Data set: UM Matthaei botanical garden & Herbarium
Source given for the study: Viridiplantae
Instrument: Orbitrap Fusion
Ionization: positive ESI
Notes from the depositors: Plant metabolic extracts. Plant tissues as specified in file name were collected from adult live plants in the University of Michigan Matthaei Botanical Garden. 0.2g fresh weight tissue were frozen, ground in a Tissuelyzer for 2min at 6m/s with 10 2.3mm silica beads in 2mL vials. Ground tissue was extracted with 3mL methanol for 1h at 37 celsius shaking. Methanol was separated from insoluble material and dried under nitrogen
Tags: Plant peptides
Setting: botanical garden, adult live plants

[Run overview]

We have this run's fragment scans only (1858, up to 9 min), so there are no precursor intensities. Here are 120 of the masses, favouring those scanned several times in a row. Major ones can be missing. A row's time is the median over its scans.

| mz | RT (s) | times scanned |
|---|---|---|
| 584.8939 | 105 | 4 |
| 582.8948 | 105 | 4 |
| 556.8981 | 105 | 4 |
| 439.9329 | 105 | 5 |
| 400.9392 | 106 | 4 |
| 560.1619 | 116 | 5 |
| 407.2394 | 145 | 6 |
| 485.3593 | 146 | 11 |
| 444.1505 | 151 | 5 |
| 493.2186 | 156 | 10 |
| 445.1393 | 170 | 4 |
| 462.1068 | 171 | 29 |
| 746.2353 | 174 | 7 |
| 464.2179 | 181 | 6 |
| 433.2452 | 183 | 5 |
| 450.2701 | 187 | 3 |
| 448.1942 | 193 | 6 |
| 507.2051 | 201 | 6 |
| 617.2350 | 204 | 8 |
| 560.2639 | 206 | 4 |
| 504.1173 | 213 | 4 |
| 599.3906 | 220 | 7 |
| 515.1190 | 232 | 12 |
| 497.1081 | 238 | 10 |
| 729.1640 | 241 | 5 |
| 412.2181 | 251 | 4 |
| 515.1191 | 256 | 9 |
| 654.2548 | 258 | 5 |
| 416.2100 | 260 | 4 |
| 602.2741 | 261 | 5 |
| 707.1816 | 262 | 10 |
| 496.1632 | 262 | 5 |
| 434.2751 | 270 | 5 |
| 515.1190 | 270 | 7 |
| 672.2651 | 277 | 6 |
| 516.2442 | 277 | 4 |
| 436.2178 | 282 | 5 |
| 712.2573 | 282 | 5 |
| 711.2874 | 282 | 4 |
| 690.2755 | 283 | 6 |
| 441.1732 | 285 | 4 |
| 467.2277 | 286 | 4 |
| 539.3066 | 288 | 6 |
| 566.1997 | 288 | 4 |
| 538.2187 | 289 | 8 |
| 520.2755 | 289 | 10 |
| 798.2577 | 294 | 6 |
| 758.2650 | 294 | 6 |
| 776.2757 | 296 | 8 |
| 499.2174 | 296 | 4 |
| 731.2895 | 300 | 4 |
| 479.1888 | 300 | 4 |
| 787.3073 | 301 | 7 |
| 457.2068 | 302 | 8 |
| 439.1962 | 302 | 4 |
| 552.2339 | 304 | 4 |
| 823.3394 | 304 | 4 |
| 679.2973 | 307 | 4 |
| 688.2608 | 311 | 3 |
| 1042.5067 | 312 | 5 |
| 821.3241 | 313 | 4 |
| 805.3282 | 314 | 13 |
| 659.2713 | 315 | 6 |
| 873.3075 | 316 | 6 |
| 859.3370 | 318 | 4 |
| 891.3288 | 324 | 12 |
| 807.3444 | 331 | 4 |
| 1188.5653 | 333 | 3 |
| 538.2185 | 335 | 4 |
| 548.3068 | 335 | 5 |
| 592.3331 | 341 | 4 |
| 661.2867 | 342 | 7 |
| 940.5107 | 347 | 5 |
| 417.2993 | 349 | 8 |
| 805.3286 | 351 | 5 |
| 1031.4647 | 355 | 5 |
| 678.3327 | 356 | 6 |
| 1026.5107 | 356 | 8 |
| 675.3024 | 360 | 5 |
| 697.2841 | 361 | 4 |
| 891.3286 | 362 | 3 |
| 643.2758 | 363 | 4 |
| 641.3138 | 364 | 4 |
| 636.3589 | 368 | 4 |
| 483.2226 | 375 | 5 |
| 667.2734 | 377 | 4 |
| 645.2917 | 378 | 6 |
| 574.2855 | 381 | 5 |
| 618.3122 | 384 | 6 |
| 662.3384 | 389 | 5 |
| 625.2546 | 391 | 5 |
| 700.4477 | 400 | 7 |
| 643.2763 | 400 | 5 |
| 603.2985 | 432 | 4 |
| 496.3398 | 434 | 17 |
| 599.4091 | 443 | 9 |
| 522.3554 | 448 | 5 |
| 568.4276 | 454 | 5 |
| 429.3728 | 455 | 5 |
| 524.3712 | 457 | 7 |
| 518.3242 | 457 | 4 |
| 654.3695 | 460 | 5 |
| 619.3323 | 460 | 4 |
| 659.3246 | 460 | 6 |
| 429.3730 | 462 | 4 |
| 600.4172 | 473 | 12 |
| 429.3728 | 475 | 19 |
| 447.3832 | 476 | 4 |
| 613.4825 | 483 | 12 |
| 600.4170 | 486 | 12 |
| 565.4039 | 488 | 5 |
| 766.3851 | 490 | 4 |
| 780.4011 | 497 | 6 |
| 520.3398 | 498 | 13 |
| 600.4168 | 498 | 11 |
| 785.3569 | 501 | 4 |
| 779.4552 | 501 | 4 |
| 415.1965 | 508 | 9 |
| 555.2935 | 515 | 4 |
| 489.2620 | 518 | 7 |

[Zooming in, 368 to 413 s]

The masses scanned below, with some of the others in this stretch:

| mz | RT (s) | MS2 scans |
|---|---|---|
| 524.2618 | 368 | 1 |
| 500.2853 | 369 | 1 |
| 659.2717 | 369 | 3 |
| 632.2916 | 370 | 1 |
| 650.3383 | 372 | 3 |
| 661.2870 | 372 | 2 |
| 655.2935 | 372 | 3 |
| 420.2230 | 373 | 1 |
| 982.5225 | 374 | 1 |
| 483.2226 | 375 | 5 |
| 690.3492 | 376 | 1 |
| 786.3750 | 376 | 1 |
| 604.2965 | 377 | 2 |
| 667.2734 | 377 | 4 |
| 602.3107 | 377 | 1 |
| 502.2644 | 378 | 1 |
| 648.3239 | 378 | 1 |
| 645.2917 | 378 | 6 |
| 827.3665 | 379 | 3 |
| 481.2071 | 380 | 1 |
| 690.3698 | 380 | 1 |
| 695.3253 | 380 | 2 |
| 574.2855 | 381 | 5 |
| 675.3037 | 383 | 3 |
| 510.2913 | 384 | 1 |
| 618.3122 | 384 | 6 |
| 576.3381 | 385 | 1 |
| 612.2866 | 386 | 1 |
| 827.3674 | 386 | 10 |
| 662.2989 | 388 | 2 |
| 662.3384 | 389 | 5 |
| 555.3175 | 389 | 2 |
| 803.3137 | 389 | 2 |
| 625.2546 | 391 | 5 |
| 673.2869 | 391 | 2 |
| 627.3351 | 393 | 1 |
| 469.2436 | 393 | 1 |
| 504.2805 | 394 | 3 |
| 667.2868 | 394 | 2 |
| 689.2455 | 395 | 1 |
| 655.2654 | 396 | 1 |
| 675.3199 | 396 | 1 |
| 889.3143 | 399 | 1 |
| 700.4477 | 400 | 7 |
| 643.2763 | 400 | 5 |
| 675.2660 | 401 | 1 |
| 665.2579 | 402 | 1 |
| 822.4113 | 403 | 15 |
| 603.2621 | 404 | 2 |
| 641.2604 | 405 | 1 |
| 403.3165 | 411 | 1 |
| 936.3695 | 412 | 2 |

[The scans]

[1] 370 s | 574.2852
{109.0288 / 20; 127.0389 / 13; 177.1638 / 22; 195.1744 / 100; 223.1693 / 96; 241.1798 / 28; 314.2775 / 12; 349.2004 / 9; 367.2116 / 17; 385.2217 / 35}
Ion formula probably C27H44NO12+.
Annotated peaks: 109.0288: C6H5O2+; 127.0389: C6H7O3+; 177.1638: C13H21+; 195.1744: C13H23O+; 223.1693: C14H23O2+; 241.1798: C14H25O3+; 349.2004: C20H29O5+; 367.2116: C20H31O6+; 385.2217: C20H33O7+ (loss of C7H11NO5)

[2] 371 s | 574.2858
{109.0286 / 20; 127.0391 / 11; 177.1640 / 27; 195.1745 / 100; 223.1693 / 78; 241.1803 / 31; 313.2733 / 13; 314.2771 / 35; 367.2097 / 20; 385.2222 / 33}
Ion formula probably C27H44NO12+.
Annotated peaks: 109.0286: C6H5O2+; 127.0391: C6H7O3+; 177.1640: C13H21+; 195.1745: C13H23O+; 223.1693: C14H23O2+; 241.1803: C14H25O3+; 313.2733: C19H37O3+; 385.2222: C20H33O7+ (loss of C7H11NO5)

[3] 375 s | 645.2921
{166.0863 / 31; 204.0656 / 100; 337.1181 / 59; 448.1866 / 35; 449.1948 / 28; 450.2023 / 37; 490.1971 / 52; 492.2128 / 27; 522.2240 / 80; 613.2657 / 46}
C35H41N4O8+; most likely C35H40N4O8 as [M+H]+. No structure assigned. Class: Tetrapyrroles and derivatives.
Candidates for C35H40N4O8 [M+H]+, with the chance of each: C=CC1=C(C)C(Cc2[nH]c(C3c4[nH]c(Cc5[nH]c(C=O)c(C)c5CCO)c(C)c4C(=O)C3C(=O)OC)c(CCC(=O)O)c2C)NC1=O, p=46%; other, p=54%
Annotated peaks: 166.0863: C9H12NO2+; 204.0656: C11H10NO3+; 337.1181: C19H17N2O4+; 448.1866: C25H26N3O5+ (loss of C10H15NO3); 449.1948: C25H27N3O5+•; 450.2023: C25H28N3O5+ (loss of C10H13NO3); 490.1971: C27H28N3O6+ (loss of C8H13NO2); 492.2128: C27H30N3O6+ (loss of C8H11NO2); 522.2240: C28H32N3O7+ (loss of C7H9NO); 613.2657: C34H37N4O7+ (loss of CH4O)

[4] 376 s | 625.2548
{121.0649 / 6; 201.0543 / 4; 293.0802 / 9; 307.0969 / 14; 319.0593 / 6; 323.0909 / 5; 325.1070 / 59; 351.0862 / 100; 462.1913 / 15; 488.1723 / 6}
Likely Grossamide or its isomer, COc1cc(C2Oc3c(OC)cc(C=CC(=O)NCCc4ccc(O)cc4)cc3C2C(=O)NCCc2ccc(O)cc2)ccc1O or a close isomer (C36H36N2O8, [M+H]+). Class: 2-arylbenzofuran flavonoids.
Candidates for C36H36N2O8 [M+H]+, with the chance of each: Grossamide or its isomer, COc1cc(C2Oc3c(OC)cc(C=CC(=O)NCCc4ccc(O)cc4)cc3C2C(=O)NCCc2ccc(O)cc2)ccc1O, p=36%; COc1cc(C=C(C(=O)NCCc2ccc(O)cc2)C(=Cc2ccc(O)c(OC)c2)C(=O)NCCc2ccc(O)cc2)ccc1O, p=5%; COc1cc(O)cc(C2Oc3c(OC)cc(C=CC(=O)NCCc4ccc(O)cc4)cc3C2C(=O)NCCc2ccc(O)cc2)c1, p=3%; other, p=56%
Annotated peaks: 121.0649: C8H9O+; 201.0543: C12H9O3+; 293.0802: C18H13O4+; 307.0969: C19H15O4+; 323.0909: C19H15O5+; 325.1070: C19H17O5+; 351.0862: C20H15O6+; 462.1913: C27H28NO6+ (loss of C9H9NO2); 488.1723: C28H26NO7+ (loss of C8H11NO)

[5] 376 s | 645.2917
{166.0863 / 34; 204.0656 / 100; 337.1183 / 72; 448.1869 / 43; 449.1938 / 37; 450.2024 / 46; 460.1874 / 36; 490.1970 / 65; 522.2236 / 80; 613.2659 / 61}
C35H41N4O8+; most likely C35H40N4O8 as [M+H]+. No structure assigned. Class: Tetrapyrroles and derivatives.
Candidates for C35H40N4O8 [M+H]+, with the chance of each: C=CC1=C(C)C(Cc2[nH]c(C3c4[nH]c(Cc5[nH]c(C=O)c(C)c5CCO)c(C)c4C(=O)C3C(=O)OC)c(CCC(=O)O)c2C)NC1=O, p=46%; other, p=54%
Annotated peaks: 166.0863: C9H12NO2+; 204.0656: C11H10NO3+; 337.1183: C19H17N2O4+; 448.1869: C25H26N3O5+ (loss of C10H15NO3); 449.1938: C22H29N2O8+ (loss of C13H12N2); 450.2024: C25H28N3O5+ (loss of C10H13NO3); 460.1874: C26H26N3O5+ (loss of C9H15NO3); 490.1970: C27H28N3O6+ (loss of C8H13NO2); 522.2236: C28H32N3O7+ (loss of C7H9NO); 613.2659: C34H37N4O7+ (loss of CH4O)

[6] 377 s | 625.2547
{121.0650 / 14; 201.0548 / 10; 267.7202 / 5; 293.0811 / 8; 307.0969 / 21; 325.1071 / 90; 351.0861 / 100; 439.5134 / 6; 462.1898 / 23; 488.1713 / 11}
Likely Grossamide or its isomer, COc1cc(C2Oc3c(OC)cc(C=CC(=O)NCCc4ccc(O)cc4)cc3C2C(=O)NCCc2ccc(O)cc2)ccc1O or a close isomer (C36H36N2O8, [M+H]+). Class: 2-arylbenzofuran flavonoids.
Candidates for C36H36N2O8 [M+H]+, with the chance of each: Grossamide or its isomer, COc1cc(C2Oc3c(OC)cc(C=CC(=O)NCCc4ccc(O)cc4)cc3C2C(=O)NCCc2ccc(O)cc2)ccc1O, p=35%; COc1cc(C=C(C(=O)NCCc2ccc(O)cc2)C(=Cc2ccc(O)c(OC)c2)C(=O)NCCc2ccc(O)cc2)ccc1O, p=5%; COc1cc(O)cc(C2Oc3c(OC)cc(C=CC(=O)NCCc4ccc(O)cc4)cc3C2C(=O)NCCc2ccc(O)cc2)c1, p=3%; other, p=57%
Annotated peaks: 121.0650: C8H9O+; 201.0548: C12H9O3+; 293.0811: C18H13O4+; 307.0969: C19H15O4+; 325.1071: C19H17O5+; 351.0861: C20H15O6+; 488.1713: C28H26NO7+ (loss of C8H11NO)

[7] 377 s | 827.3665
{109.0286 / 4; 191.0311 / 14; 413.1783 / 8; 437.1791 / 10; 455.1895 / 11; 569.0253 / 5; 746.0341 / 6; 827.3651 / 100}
C38H60NaO18+; most likely C38H60O18 as [M+Na]+. No structure assigned.
Annotated peaks: 109.0286: C6H5O2+; 191.0311: C8H8NaO4+; 413.1783: C18H30NaO9+; 437.1791: C20H30NaO9+; 455.1895: C20H32NaO10+; 827.3651: precursor

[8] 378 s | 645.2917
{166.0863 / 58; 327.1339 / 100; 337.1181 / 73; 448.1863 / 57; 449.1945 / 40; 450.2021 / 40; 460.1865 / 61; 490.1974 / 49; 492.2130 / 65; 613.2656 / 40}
C35H41N4O8+; most likely C35H40N4O8 as [M+H]+. No structure assigned. Class: Tetrapyrroles and derivatives.
Annotated peaks: 166.0863: C9H12NO2+; 327.1339: C18H19N2O4+; 337.1181: C19H17N2O4+; 448.1863: C25H26N3O5+ (loss of C10H15NO3); 449.1945: C25H27N3O5+•; 450.2021: C25H28N3O5+ (loss of C10H13NO3); 460.1865: C26H26N3O5+ (loss of C9H15NO3); 490.1974: C27H28N3O6+ (loss of C8H13NO2); 492.2130: C27H30N3O6+ (loss of C8H11NO2); 613.2656: C34H37N4O7+ (loss of CH4O)

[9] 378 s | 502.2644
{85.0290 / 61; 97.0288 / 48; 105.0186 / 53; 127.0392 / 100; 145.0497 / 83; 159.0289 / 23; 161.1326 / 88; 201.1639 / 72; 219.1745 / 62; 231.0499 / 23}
C24H40NO10+; most likely C24H36O10 as [M+NH4]+. No structure assigned. Class: Prenol lipids.
Annotated peaks: 85.0290: C4H5O2+; 97.0288: C5H5O2+; 105.0186: C3H5O4+; 127.0392: C6H7O3+; 145.0497: C6H9O4+; 159.0289: C6H7O5+; 161.1326: C12H17+; 201.1639: C15H21+; 219.1745: C15H23O+; 231.0499: C9H11O7+

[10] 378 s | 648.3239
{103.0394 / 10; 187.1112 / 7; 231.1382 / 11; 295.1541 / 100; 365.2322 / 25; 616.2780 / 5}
Ion formula probably C30H50NO14+. This scan alone may not settle the call.
Annotated peaks: 103.0394: C4H7O3+; 187.1112: C13H15O+; 231.1382: C15H19O2+; 295.1541: C16H23O5+; 365.2322: C21H33O5+

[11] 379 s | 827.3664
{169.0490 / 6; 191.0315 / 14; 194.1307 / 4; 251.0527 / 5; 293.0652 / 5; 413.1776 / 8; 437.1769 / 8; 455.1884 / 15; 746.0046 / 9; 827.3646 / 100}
C38H60NaO18+; most likely C38H60O18 as [M+Na]+. No structure assigned.
Annotated peaks: 169.0490: C8H9O4+; 191.0315: C8H8NaO4+; 194.1307: C12H18O2+•; 251.0527: C10H12NaO6+; 293.0652: C14H13O7+; 413.1776: C18H30NaO9+; 455.1884: C20H32NaO10+; 827.3646: precursor

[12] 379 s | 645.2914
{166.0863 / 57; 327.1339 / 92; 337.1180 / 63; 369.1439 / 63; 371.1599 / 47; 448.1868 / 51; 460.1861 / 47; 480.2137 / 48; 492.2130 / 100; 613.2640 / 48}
C35H41N4O8+; most likely C35H40N4O8 as [M+H]+. No structure assigned. Class: Tetrapyrroles and derivatives.
Annotated peaks: 166.0863: C9H12NO2+; 327.1339: C18H19N2O4+; 337.1180: C19H17N2O4+; 369.1439: C20H21N2O5+; 371.1599: C20H23N2O5+; 448.1868: C25H26N3O5+ (loss of C10H15NO3); 460.1861: C26H26N3O5+ (loss of C9H15NO3); 480.2137: C26H30N3O6+ (loss of C9H11NO2); 492.2130: C27H30N3O6+ (loss of C8H11NO2)

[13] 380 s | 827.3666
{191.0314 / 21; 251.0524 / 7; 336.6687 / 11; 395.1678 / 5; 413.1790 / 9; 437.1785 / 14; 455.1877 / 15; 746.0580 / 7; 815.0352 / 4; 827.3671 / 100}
C38H60NaO18+; most likely C38H60O18 as [M+Na]+. No structure assigned.
Annotated peaks: 191.0314: C8H8NaO4+; 251.0524: C10H12NaO6+; 395.1678: C18H28NaO8+; 413.1790: C18H30NaO9+; 437.1785: C20H30NaO9+; 827.3671: precursor

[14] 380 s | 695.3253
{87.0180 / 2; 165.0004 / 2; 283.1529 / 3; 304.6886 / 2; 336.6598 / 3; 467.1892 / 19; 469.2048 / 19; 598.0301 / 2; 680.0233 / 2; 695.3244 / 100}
Ion formula probably C33H52NaO14+.
Annotated peaks: 283.1529: C13H24NaO5+; 467.1892: C21H32NaO10+; 469.2048: C21H34NaO10+; 695.3244: precursor

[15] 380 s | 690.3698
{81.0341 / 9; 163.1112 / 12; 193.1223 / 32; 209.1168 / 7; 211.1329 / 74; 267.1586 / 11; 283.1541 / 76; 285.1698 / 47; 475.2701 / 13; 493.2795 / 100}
C33H56NO14+; most likely C33H52O14 as [M+NH4]+. No structure assigned.
Annotated peaks: 81.0341: C5H5O+; 163.1112: C11H15O+; 193.1223: C12H17O2+; 209.1168: C12H17O3+; 211.1329: C12H19O3+; 267.1586: C15H23O4+; 283.1541: C15H23O5+; 285.1698: C15H25O5+; 493.2795: C27H41O8+ (loss of C6H15NO6)

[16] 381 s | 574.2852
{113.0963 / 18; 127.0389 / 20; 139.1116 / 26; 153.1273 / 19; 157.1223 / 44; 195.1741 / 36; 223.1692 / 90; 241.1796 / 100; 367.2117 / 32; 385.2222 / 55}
Ion formula probably C27H44NO12+.
Annotated peaks: 113.0963: C7H13O+; 127.0389: C6H7O3+; 139.1116: C9H15O+; 153.1273: C10H17O+; 157.1223: C9H17O2+; 195.1741: C13H23O+; 223.1692: C14H23O2+; 241.1796: C14H25O3+; 367.2117: C20H31O6+; 385.2222: C20H33O7+ (loss of C7H11NO5)

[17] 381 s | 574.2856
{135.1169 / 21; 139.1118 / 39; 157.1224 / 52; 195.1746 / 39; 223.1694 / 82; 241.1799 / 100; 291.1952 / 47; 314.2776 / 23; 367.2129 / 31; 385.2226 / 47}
Ion formula probably C27H44NO12+.
Annotated peaks: 135.1169: C10H15+; 139.1118: C9H15O+; 157.1224: C9H17O2+; 195.1746: C13H23O+; 223.1694: C14H23O2+; 241.1799: C14H25O3+; 291.1952: C18H27O3+; 367.2129: C20H31O6+; 385.2226: C20H33O7+ (loss of C7H11NO5)

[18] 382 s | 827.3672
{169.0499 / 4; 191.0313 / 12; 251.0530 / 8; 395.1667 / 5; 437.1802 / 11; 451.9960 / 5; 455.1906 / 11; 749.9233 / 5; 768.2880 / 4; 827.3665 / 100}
C38H60NaO18+; most likely C38H60O18 as [M+Na]+. No structure assigned.
Annotated peaks: 169.0499: C8H9O4+; 191.0313: C8H8NaO4+; 251.0530: C10H12NaO6+; 827.3665: precursor

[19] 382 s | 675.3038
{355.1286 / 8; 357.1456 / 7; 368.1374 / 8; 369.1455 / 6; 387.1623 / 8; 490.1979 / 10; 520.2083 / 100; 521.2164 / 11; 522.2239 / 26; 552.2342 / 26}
Ion formula probably C36H43N4O9+. This scan alone may not settle the call.
Annotated peaks: 355.1286: C19H19N2O5+; 357.1456: C19H21N2O5+; 369.1455: C20H21N2O5+; 490.1979: C27H28N3O6+ (loss of C9H15NO3); 520.2083: C28H30N3O7+ (loss of C8H13NO2); 522.2239: C28H32N3O7+ (loss of C8H11NO2); 552.2342: C29H34N3O8+ (loss of C7H9NO)

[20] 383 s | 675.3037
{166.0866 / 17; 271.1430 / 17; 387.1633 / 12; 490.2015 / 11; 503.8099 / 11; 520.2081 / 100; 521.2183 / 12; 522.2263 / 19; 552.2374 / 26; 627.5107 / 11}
Ion formula probably C36H43N4O9+. This scan alone may not settle the call.
Annotated peaks: 166.0866: C9H12NO2+; 520.2081: C28H30N3O7+ (loss of C8H13NO2); 521.2183: C30H33O8+ (loss of C6H10N4O)

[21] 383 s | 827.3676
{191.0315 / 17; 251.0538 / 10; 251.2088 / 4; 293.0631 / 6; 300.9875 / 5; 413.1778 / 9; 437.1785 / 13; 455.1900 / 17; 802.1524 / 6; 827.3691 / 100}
C38H60NaO18+; most likely C38H60O18 as [M+Na]+. No structure assigned.
Annotated peaks: 191.0315: C8H8NaO4+; 251.0538: C10H12NaO6+; 293.0631: C12H14NaO7+; 413.1778: C18H30NaO9+; 437.1785: C20H30NaO9+; 455.1900: C20H32NaO10+; 827.3691: precursor

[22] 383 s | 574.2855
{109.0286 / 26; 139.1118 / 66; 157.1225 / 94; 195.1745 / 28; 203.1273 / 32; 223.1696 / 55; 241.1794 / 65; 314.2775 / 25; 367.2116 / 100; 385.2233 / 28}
Ion formula probably C27H44NO12+.
Annotated peaks: 109.0286: C6H5O2+; 139.1118: C9H15O+; 157.1225: C9H17O2+; 195.1745: C13H23O+; 203.1273: C10H19O4+; 223.1696: C14H23O2+; 241.1794: C14H25O3+; 367.2116: C20H31O6+; 385.2233: C20H33O7+ (loss of C7H11NO5)

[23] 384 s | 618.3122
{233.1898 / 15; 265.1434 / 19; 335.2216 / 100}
C29H48NO13+; most likely C29H44O13 as [M+NH4]+. No structure assigned.
Annotated peaks: 233.1898: C16H25O+; 265.1434: C15H21O4+; 335.2216: C20H31O4+

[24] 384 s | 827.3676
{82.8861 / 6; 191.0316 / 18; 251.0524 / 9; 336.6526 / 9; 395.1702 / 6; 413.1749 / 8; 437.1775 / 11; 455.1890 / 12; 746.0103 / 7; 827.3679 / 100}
C38H60NaO18+; most likely C38H60O18 as [M+Na]+. No structure assigned.
Annotated peaks: 191.0316: C8H8NaO4+; 251.0524: C10H12NaO6+; 395.1702: C20H27O8+; 413.1749: C27H25O4+; 437.1775: C20H30NaO9+; 455.1890: C20H32NaO10+; 827.3679: precursor

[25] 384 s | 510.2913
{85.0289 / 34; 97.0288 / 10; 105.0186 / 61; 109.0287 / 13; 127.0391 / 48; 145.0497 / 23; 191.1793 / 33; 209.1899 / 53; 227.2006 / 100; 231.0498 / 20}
Ranked ion formulas (unconfirmed): C23H44NO11+, score 0.85. Top candidate: [M+NH4]+ of C23H40O11. Assuming C23H44NO11+: fragments: 231.0498 C9H11O7+, 227.2006 C14H27O2+, 209.1899 C14H25O+, 191.1793 C14H23+, 145.0497 C6H9O4+, 127.0391 C6H7O3+, 109.0287 C6H5O2+, 105.0186 C3H5O4+, 97.0288 C5H5O2+, 85.0289 C4H5O2+. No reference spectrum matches.

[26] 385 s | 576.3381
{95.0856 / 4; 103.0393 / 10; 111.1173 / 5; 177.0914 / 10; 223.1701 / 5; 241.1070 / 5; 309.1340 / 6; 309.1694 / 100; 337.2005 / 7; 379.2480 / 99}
C28H50NO11+; most likely C28H46O11 as [M+NH4]+. No structure assigned. This scan alone may not settle the call.
Annotated peaks: 95.0856: C7H11+; 103.0393: C4H7O3+; 111.1173: C8H15+; 177.0914: C11H13O2+; 223.1701: C14H23O2+; 241.1070: C12H17O5+; 309.1340: C16H21O6+; 309.1694: C17H25O5+; 337.2005: C19H29O5+; 379.2480: C22H35O5+ (loss of C6H15NO6)

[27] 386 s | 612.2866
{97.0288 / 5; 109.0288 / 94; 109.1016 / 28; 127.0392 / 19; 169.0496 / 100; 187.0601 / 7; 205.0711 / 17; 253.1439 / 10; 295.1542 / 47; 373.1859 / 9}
C26H46NO15+; most likely C26H42O15 as [M+NH4]+. No structure assigned. Class: Saccharolipids.
Annotated peaks: 97.0288: C5H5O2+; 109.0288: C6H5O2+; 109.1016: C8H13+; 127.0392: C6H7O3+; 169.0496: C8H9O4+; 187.0601: C8H11O5+; 205.0711: C8H13O6+; 253.1439: C14H21O4+; 295.1542: C16H23O5+; 373.1859: C18H29O8+

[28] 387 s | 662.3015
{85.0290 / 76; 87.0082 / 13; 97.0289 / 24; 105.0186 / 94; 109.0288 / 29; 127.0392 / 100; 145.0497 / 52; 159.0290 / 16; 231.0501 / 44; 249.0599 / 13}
C30H48NO15+; most likely C30H44O15 as [M+NH4]+. No structure assigned. Class: Prenol lipids.
Annotated peaks: 85.0290: C4H5O2+; 87.0082: C3H3O3+; 97.0289: C5H5O2+; 105.0186: C3H5O4+; 109.0288: C6H5O2+; 127.0392: C6H7O3+; 145.0497: C6H9O4+; 159.0290: C6H7O5+; 231.0501: C9H11O7+; 249.0599: C9H13O8+

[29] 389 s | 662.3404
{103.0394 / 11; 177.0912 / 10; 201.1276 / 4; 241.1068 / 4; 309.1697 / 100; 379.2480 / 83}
Fragments with one fitting formula: 103.0394 C4H7O3+. Ranked ion formulas (unconfirmed): C31H52NO14+, score 0.22. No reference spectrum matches.

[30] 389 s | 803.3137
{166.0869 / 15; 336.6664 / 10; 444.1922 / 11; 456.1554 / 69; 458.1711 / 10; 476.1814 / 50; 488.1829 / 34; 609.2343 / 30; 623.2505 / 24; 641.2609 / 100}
C41H47N4O13+; most likely C41H46N4O13 as [M+H]+. No structure assigned. Class: Tetrapyrroles and derivatives.
Annotated peaks: 166.0869: C9H12NO2+; 444.1922: C26H26N3O4+; 456.1554: C26H22N3O5+; 458.1711: C26H24N3O5+; 476.1814: C26H26N3O6+; 488.1829: C27H26N3O6+; 623.2505: C35H35N4O7+ (loss of C6H12O6); 641.2609: C35H37N4O8+ (loss of C6H10O5)

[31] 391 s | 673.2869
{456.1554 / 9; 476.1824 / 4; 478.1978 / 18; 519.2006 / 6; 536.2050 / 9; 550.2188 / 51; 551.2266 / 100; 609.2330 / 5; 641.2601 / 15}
C36H41N4O9+; most likely C36H40N4O9 as [M+H]+. No structure assigned. Class: Tetrapyrroles and derivatives.
Annotated peaks: 456.1554: C26H22N3O5+; 476.1824: C26H26N3O6+ (loss of C10H15NO3); 478.1978: C26H28N3O6+ (loss of C10H13NO3); 550.2188: C29H32N3O8+ (loss of C7H9NO); 641.2601: C35H37N4O8+ (loss of CH4O)

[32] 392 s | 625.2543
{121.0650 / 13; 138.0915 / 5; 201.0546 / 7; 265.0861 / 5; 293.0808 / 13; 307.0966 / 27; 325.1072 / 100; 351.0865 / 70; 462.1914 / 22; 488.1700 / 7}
Likely Grossamide or its isomer, COc1cc(C2Oc3c(OC)cc(C=CC(=O)NCCc4ccc(O)cc4)cc3C2C(=O)NCCc2ccc(O)cc2)ccc1O or a close isomer (C36H36N2O8, [M+H]+). Class: 2-arylbenzofuran flavonoids.
Candidates for C36H36N2O8 [M+H]+, with the chance of each: Grossamide or its isomer, COc1cc(C2Oc3c(OC)cc(C=CC(=O)NCCc4ccc(O)cc4)cc3C2C(=O)NCCc2ccc(O)cc2)ccc1O, p=37%; COc1cc(C=C(C(=O)NCCc2ccc(O)cc2)C(=Cc2ccc(O)c(OC)c2)C(=O)NCCc2ccc(O)cc2)ccc1O, p=5%; COc1cc(O)cc(C2Oc3c(OC)cc(C=CC(=O)NCCc4ccc(O)cc4)cc3C2C(=O)NCCc2ccc(O)cc2)c1, p=3%; other, p=55%
Annotated peaks: 121.0650: C8H9O+; 138.0915: C8H12NO+; 201.0546: C12H9O3+; 265.0861: C17H13O3+; 293.0808: C18H13O4+; 307.0966: C19H15O4+; 325.1072: C19H17O5+; 351.0865: C20H15O6+; 462.1914: C27H28NO6+ (loss of C9H9NO2); 488.1700: C28H26NO7+ (loss of C8H11NO)

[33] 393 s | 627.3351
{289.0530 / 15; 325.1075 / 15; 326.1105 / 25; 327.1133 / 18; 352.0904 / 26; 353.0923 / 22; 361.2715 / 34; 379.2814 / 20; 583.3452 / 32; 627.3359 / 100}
C30H52NaO12+; most likely C30H52O12 as [M+Na]+. No structure assigned. This scan alone may not settle the call.
Annotated peaks: 289.0530: C9H14NaO9+; 325.1075: C19H17O5+; 361.2715: C21H38NaO3+; 379.2814: C21H40NaO4+; 583.3452: C29H52NaO10+ (loss of CO2); 627.3359: precursor

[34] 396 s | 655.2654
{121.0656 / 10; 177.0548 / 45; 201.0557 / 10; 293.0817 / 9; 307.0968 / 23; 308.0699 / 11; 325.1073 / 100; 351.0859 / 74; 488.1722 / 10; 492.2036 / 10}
C37H39N2O9+; most likely C37H38N2O9 as [M+H]+. No structure assigned. Class: 2-arylbenzofuran flavonoids.
Annotated peaks: 121.0656: C8H9O+; 177.0548: C10H9O3+; 201.0557: C12H9O3+; 293.0817: C18H13O4+; 307.0968: C19H15O4+; 325.1073: C19H17O5+; 351.0859: C20H15O6+; 488.1722: C28H26NO7+ (loss of C9H13NO2); 492.2036: C28H30NO7+ (loss of C9H9NO2)

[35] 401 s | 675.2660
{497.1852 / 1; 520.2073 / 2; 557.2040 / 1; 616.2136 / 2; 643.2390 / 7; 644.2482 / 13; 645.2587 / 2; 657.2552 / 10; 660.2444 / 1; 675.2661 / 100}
Precursor loses H2O to 657.2552. Ranked ion formulas (unconfirmed): C35H39N4O10+, score 0.32. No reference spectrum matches.

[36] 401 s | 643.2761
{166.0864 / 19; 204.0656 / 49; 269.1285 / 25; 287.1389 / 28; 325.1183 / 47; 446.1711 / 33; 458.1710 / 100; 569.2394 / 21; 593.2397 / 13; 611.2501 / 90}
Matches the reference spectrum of Ep-PxB-6. Formula C35H38N4O8, ion [M+H]+, structure C=CC1=C(C)C(=Cc2[nH]c(C3c4[nH]c(Cc5[nH]c(C=O)c(C)c5CCO)c(C)c4C(=O)C3C(=O)OC)c(CCC(=O)O)c2C)NC1=O.
Annotated peaks: 166.0864: C9H12NO2+ from *Cc1[nH]c(C=O)c(C)c1CCO; 204.0656: C11H10NO3+; 269.1285: C16H17N2O2+; 287.1389: C16H19N2O3+ from *c1[nH]c(C=C2NC(=O)C(C=C)=C2C)c(C)c1CCC(=O)O; 325.1183: C18H17N2O4+; 446.1711: C25H24N3O5+ (loss of C10H15NO3); 458.1710: C26H24N3O5+ (loss of C9H15NO3); 569.2394: C32H33N4O6+ (loss of C3H6O2); 593.2397: C34H33N4O6+; 611.2501: C34H35N4O7+ (loss of CH4O)

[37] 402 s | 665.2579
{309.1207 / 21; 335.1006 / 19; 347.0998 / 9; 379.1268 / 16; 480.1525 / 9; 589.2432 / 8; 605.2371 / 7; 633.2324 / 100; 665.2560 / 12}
Elutes with scan 36, and the two masses fit one molecule, C35H38N4O8, as [M+H]+ there and [M+Na]+ here. [M+Na]+ of C35H38N4O8; best candidate, uncertain: Ep-PxB-6, C=CC1=C(C)C(=Cc2[nH]c(C3c4[nH]c(Cc5[nH]c(C=O)c(C)c5CCO)c(C)c4C(=O)C3C(=O)OC)c(CCC(=O)O)c2C)NC1=O. Class: Tetrapyrroles and derivatives.
Candidates for C35H38N4O8 [M+Na]+, with the chance of each: Ep-PxB-6, C=CC1=C(C)C(=Cc2[nH]c(C3c4[nH]c(Cc5[nH]c(C=O)c(C)c5CCO)c(C)c4C(=O)C3C(=O)OC)c(CCC(=O)O)c2C)NC1=O, p=61%; other, p=39%
Annotated peaks: 335.1006: C17H16N2NaO4+; 379.1268: C19H20N2NaO5+; 480.1525: C26H23N3NaO5+ (loss of C9H15NO3); 589.2432: C33H34N4NaO5+ (loss of C2H4O3); 605.2371: C33H34N4NaO6+ (loss of C2H4O2); 633.2324: C34H34N4NaO7+ (loss of CH4O); 665.2560: precursor

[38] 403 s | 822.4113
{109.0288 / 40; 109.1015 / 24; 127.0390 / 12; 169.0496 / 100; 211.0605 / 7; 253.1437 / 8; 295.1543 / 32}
C38H64NO18+; most likely C38H60O18 as [M+NH4]+. No structure assigned.
Annotated peaks: 109.0288: C6H5O2+; 109.1015: C8H13+; 127.0390: C6H7O3+; 169.0496: C8H9O4+; 211.0605: C10H11O5+; 253.1437: C14H21O4+; 295.1543: C16H23O5+

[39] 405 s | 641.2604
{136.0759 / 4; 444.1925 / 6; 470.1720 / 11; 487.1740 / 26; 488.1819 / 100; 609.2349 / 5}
Ranked ion formulas (unconfirmed): C35H37N4O8+, score 0.12. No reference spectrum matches.

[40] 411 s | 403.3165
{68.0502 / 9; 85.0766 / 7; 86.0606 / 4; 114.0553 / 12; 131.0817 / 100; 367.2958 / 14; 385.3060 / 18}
C21H43N2O5+; most likely C21H42N2O5 as [M+H]+. No structure assigned. Class: Carboxylic acids and derivatives.
Annotated peaks: 68.0502: C4H6N+; 85.0766: C4H9N2+; 86.0606: C4H8NO+; 114.0553: C5H8NO2+; 131.0817: C5H11N2O2+; 367.2958: C21H39N2O3+ (loss of 2 H2O); 385.3060: C21H41N2O4+ (loss of H2O)

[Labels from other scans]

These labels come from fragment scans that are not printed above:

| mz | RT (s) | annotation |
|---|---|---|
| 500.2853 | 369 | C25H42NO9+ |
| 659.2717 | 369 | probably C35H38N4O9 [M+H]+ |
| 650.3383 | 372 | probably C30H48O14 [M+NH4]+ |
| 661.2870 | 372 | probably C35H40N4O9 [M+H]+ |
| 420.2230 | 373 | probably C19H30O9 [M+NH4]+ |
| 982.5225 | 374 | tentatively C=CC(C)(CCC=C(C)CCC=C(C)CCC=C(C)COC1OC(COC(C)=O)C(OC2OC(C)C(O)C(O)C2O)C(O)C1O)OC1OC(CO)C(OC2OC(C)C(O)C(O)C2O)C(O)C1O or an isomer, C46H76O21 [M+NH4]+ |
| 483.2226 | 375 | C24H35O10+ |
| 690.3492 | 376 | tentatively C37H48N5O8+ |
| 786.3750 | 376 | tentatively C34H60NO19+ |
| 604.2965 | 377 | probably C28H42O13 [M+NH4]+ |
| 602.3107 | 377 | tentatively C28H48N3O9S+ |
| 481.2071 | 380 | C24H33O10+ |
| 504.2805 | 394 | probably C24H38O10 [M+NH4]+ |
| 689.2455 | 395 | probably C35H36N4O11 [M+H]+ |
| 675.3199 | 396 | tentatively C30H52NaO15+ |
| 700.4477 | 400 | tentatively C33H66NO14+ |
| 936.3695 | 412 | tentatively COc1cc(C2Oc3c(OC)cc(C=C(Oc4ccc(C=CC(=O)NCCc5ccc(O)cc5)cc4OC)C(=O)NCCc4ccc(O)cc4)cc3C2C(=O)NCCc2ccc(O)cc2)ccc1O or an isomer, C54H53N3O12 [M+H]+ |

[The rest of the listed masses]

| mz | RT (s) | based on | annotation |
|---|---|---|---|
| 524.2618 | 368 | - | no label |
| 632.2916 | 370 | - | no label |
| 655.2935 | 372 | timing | probably [M+Na]+ of the molecule that gives 650.3383 (C30H48O14) |
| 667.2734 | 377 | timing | probably [M+Na]+ of the molecule that gives 645.2917 (C35H40N4O8) |
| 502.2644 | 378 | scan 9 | probably C24H36O10 [M+NH4]+ |
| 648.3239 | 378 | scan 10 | tentatively C30H50NO14+ |
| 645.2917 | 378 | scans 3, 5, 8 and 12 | probably C35H40N4O8 [M+H]+ |
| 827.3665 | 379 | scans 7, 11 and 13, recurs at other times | probably C38H60O18 [M+Na]+ (perhaps background, or a peak's tail) |
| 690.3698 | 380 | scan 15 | probably C33H52O14 [M+NH4]+ |
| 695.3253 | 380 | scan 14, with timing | probably [M+Na]+ of the molecule that gives 690.3698 (C33H52O14) |
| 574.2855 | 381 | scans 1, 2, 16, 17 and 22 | tentatively C27H44NO12+ |
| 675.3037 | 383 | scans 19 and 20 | tentatively C36H43N4O9+ |
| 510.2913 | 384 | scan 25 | no label |
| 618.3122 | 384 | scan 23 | probably C29H44O13 [M+NH4]+ |
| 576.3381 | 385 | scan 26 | probably C28H46O11 [M+NH4]+ |
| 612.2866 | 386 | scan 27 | probably C26H42O15 [M+NH4]+ |
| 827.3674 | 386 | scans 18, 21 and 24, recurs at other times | probably C38H60O18 [M+Na]+ (perhaps background, or a peak's tail) |
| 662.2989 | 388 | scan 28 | probably C30H44O15 [M+NH4]+ |
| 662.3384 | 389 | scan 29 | no label |
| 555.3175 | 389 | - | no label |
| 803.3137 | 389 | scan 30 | probably C41H46N4O13 [M+H]+ |
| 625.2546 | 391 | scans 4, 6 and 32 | likely Grossamide or its isomer, C36H36N2O8 [M+H]+ |
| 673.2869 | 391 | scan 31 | probably C36H40N4O9 [M+H]+ |
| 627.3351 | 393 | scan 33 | probably C30H52O12 [M+Na]+ |
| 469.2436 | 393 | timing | probably [M+H-H2O]+ of the molecule that gives 504.2805 (C24H38O10) |
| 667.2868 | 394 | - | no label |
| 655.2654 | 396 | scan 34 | probably C37H38N2O9 [M+H]+ |
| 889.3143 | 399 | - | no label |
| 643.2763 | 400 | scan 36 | putatively Ep-PxB-6, C35H38N4O8 [M+H]+ |
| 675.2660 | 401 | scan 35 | no label |
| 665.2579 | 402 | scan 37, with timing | probably [M+Na]+ of the molecule that gives 643.2763 (putatively Ep-PxB-6) |
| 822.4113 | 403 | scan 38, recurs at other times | probably C38H60O18 [M+NH4]+ (perhaps background, or a peak's tail) |
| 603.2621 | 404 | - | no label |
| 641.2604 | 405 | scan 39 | no label |
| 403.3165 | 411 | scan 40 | probably C21H42N2O5 [M+H]+ |

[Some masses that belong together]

- At 372 s, 2 masses probably come from one molecule, C30H48O14: 650.3383 [M+NH4]+ and 655.2935 [M+Na]+.
- At 378 s, 2 masses probably come from one molecule, C35H40N4O8: 645.2917 [M+H]+ and 667.2734 [M+Na]+.
- At 380 s, 2 masses probably come from one molecule, C33H52O14: 690.3698 [M+NH4]+ and 695.3253 [M+Na]+.
- At 394 s, 2 masses probably come from one molecule, C24H38O10: 504.2805 [M+NH4]+ and 469.2436 [M+H-H2O]+.
- At 400 s, 2 masses probably come from one molecule, putatively Ep-PxB-6 (C35H38N4O8): 643.2763 [M+H]+ and 665.2579 [M+Na]+.